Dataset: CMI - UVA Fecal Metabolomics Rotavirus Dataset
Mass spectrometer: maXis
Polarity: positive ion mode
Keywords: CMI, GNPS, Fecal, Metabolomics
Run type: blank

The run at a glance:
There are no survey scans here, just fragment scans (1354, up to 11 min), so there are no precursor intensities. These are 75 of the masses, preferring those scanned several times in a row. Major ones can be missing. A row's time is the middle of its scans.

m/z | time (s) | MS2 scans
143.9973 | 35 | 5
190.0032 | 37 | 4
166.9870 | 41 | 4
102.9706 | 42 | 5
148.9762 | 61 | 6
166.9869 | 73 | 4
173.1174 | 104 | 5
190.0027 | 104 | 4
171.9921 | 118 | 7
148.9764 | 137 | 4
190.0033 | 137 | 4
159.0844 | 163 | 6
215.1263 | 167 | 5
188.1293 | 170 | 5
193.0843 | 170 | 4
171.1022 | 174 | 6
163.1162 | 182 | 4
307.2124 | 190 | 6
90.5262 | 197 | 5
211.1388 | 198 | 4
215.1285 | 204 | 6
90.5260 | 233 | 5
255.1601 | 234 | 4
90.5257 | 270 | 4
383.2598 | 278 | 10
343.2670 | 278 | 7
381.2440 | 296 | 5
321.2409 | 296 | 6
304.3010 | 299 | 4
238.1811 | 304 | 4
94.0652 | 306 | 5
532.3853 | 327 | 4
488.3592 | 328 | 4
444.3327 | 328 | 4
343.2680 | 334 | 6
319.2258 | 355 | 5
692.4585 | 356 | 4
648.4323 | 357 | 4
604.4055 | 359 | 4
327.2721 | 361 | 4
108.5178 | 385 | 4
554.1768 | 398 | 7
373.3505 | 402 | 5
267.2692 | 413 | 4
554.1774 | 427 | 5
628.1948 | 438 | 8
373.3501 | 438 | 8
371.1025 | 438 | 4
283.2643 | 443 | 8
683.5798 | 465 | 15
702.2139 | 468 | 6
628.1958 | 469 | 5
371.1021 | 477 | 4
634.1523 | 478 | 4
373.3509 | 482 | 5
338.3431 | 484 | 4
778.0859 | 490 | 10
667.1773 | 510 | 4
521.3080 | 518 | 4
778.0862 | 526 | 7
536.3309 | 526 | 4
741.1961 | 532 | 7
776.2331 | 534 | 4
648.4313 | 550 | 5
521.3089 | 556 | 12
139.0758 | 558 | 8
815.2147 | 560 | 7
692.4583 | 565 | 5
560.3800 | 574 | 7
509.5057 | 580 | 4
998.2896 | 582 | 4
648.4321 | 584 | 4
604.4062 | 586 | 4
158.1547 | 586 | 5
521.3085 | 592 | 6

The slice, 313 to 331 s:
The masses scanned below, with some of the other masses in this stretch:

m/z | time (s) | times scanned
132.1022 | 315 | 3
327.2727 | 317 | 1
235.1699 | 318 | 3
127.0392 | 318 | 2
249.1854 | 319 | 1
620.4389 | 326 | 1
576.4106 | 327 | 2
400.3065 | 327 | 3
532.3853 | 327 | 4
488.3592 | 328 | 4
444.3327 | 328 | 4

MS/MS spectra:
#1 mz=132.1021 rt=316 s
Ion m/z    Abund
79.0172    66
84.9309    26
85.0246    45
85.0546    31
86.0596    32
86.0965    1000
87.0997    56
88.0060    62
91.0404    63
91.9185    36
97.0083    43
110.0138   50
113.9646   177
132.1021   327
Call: Likely formula C6H13NO2 ([M+H]+, ion C6H14NO2+). (p = 0.83). Class: Carboxylic acids and derivatives. This scan alone may not settle the call.
Candidates for C6H13NO2 [M+H]+, with the chance of each:
Leucine, CC(C)CC(N)C(=O)O (10%)
Isoleucine, CCC(C)C(N)C(=O)O (4%)
none of these (86%)
Annotated peaks:
86.0965 C5H12N+ loss of CH2O2
132.1021 C6H14NO2+ (precursor)

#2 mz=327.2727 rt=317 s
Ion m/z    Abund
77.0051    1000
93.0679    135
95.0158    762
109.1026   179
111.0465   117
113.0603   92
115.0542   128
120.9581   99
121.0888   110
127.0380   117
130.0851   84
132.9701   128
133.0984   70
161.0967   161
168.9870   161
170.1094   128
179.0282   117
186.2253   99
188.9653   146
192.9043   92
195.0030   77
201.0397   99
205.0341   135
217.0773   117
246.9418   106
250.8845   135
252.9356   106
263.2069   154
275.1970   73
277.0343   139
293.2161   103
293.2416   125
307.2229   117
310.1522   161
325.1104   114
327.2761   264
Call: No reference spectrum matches. Formula: undetermined. Low-mass fragments fit 115.0542 C9H7+, 113.0603 C6H9O2+.

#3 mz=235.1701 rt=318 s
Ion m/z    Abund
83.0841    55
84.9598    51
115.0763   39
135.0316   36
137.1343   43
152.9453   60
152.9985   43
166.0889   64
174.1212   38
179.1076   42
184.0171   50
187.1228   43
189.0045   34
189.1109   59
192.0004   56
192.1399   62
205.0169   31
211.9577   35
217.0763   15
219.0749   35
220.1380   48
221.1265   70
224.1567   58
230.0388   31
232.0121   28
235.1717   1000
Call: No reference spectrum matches. Formula: undetermined. Mass differences fit C4H8 to 179.1076. Low-mass fragments fit 115.0763 C6H11O2+.

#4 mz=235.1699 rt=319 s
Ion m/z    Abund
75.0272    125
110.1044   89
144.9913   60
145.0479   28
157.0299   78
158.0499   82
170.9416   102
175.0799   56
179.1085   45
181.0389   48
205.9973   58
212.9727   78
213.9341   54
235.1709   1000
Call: Best ion formula, uncertain: C15H23O2+. Another ion of the same compound would help confirm this.

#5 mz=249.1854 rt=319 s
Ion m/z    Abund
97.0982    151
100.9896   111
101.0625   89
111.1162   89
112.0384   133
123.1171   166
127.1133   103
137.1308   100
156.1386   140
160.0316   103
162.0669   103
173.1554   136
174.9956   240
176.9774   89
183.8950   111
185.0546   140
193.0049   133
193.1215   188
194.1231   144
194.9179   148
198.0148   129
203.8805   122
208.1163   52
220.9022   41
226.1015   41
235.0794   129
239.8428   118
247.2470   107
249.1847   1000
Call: The ion is C16H25O2+. This scan alone may not settle the call. Much of the strong signal is not assigned to this ion.

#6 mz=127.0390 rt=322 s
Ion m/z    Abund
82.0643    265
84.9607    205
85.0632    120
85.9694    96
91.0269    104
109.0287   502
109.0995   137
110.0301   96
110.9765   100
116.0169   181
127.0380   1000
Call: Best ion formula, uncertain: C6H7O3+.

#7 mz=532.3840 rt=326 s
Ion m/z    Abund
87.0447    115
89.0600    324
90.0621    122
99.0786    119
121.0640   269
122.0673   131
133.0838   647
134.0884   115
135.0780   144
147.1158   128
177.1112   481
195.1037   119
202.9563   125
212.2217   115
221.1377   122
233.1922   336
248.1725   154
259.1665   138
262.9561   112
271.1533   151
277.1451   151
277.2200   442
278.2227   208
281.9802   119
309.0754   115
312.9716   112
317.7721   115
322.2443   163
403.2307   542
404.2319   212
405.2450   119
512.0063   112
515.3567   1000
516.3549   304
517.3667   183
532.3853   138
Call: The ion is C28H54NO8+. This scan alone may not settle the call.

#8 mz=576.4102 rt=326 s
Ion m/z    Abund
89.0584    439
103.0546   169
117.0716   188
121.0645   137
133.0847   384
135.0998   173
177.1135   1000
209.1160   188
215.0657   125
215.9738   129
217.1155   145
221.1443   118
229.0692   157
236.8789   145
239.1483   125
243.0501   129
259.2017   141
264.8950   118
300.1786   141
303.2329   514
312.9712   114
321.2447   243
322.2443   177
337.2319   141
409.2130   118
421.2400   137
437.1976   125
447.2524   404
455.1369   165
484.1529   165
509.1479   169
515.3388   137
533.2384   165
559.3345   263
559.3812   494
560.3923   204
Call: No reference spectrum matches. Formula: undetermined. Mass differences fit NH3 to 559.3812. Low-mass fragments fit 103.0546 C8H7+.

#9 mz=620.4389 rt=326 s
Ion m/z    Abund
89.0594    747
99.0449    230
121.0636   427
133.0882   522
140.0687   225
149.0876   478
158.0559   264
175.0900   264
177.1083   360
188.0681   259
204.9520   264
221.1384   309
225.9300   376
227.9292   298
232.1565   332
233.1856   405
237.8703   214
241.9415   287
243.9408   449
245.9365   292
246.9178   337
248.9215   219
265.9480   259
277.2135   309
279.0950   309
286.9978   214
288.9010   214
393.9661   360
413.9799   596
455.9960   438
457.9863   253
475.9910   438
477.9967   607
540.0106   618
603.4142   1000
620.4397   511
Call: Best ion formula, uncertain: C32H62NO10+. Much of the strong signal is not assigned to this ion.

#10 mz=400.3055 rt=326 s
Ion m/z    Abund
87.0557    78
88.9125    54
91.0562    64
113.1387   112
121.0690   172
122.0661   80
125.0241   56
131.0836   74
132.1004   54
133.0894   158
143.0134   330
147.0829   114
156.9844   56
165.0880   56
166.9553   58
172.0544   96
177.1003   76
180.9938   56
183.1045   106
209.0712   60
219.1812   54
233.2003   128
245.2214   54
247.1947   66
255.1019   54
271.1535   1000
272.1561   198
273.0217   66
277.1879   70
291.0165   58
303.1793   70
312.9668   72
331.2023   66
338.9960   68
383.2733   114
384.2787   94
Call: The ion is C22H42NO5+. This scan alone may not settle the call. (p = 0.97).
Annotated peaks:
125.0241 C6H5O3+
133.0894 C9H11N+•
183.1045 C13H13N+•
271.1535 C14H23O5+

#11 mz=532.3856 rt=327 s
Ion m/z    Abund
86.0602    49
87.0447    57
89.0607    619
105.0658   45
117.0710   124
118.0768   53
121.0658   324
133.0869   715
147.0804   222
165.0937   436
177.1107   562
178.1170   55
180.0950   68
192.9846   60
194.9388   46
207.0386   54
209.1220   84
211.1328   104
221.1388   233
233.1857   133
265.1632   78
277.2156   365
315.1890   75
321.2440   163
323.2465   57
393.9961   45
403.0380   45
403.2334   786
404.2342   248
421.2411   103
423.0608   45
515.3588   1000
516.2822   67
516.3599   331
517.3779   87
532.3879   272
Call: [M+NH4]+ of C28H50O8, probably CC(C)(C)CC(C)(C)c1ccc(OCCOCCOCCOCCOCCOCCOCCO)cc1. (p = 0.74).
Candidates for C28H50O8 [M+NH4]+, with the chance of each:
CC(C)(C)CC(C)(C)c1ccc(OCCOCCOCCOCCOCCOCCOCCO)cc1 (74%)
none of these (26%)
Annotated peaks:
87.0447 C4H7O2+
117.0710 C9H9+
121.0658 C8H9O+
147.0804 C10H11O+
211.1328 C12H19O3+
277.2156 C18H29O2+ from *CCOCCOc1ccc(C(C)(C)CC(C)(C)C)cc1
403.2334 C20H35O8+ from *c1ccc(OCCOCCOCCOCCOCCOCCOCCO)cc1
515.3588 C28H51O8+ loss of NH3
532.3879 C28H54NO8+ (precursor)

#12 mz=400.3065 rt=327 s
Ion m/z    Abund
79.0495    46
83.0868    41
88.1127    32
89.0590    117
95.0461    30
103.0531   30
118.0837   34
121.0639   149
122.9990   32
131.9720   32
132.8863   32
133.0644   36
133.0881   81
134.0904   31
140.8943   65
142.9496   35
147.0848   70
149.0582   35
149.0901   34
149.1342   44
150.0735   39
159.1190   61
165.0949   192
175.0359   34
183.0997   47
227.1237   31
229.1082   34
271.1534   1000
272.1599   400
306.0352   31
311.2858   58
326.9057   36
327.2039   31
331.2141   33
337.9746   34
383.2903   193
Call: The ion is C22H42NO5+. (p = 0.96).
Annotated peaks:
271.1534 C14H23O5+

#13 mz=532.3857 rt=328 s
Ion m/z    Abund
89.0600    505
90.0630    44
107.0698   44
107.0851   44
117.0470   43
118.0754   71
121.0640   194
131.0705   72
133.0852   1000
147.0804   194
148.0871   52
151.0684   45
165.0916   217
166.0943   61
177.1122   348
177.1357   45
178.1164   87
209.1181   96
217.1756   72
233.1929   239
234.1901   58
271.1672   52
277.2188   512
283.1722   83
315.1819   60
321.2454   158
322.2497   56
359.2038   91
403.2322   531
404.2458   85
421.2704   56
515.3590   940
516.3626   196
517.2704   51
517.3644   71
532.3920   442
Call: The ion is C28H54NO8+. This scan alone may not settle the call. (p = 0.97).
Annotated peaks:
107.0698 C4H11O3+
107.0851 C8H11+
131.0705 C6H11O3+
147.0804 C10H11O+
165.0916 C10H13O2+
209.1181 C12H17O3+
315.1819 C16H27O6+
403.2322 C20H35O8+
515.3590 C28H51O8+ loss of NH3
532.3920 C28H54NO8+ (precursor)

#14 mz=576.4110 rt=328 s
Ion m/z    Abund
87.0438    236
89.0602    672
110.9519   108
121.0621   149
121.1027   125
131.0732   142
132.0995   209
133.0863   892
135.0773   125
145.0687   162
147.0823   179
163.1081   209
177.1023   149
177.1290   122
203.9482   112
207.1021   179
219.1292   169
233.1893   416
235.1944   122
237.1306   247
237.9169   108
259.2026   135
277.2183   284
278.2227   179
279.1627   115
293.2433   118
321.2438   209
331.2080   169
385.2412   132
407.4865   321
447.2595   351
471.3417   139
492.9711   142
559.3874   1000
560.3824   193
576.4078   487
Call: Best ion formula, uncertain: C30H58NO9+.

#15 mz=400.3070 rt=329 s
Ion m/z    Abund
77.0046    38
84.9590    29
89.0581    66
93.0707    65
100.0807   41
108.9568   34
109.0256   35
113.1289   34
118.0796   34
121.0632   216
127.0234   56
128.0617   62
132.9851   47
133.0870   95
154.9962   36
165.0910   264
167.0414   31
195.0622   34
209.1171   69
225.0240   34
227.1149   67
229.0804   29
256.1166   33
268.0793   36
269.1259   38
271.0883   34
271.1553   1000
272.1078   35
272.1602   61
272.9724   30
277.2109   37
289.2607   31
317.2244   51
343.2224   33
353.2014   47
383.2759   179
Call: The ion is C22H42NO5+. (p = 0.99).
Annotated peaks:
93.0707 C7H9+
165.0910 C10H13O2+
209.1171 C12H17O3+
271.1553 C14H23O5+

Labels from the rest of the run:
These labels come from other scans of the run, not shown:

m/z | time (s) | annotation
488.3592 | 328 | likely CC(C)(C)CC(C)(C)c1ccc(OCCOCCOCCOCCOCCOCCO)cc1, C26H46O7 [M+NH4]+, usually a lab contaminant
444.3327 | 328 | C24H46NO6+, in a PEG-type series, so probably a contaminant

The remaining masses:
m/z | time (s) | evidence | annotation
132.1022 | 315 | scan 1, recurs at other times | probably C6H13NO2 [M+H]+ (perhaps background, or a peak's tail)
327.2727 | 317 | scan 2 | not assigned
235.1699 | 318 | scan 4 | tentatively C15H23O2+
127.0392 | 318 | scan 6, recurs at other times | tentatively C6H7O3+ (perhaps background, or a peak's tail)
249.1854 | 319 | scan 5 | probably C16H25O2+ (the spectrum may be mixed)
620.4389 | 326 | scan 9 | tentatively C32H62NO10+ (the spectrum may be mixed), in a PEG-type series, so probably a contaminant
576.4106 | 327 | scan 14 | tentatively C30H58NO9+, in a PEG-type series, so probably a contaminant
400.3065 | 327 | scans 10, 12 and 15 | probably C22H42NO5+, in a PEG-type series, so probably a contaminant
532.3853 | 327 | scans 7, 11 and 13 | likely CC(C)(C)CC(C)(C)c1ccc(OCCOCCOCCOCCOCCOCCOCCO)cc1, C28H50O8 [M+NH4]+, usually a lab contaminant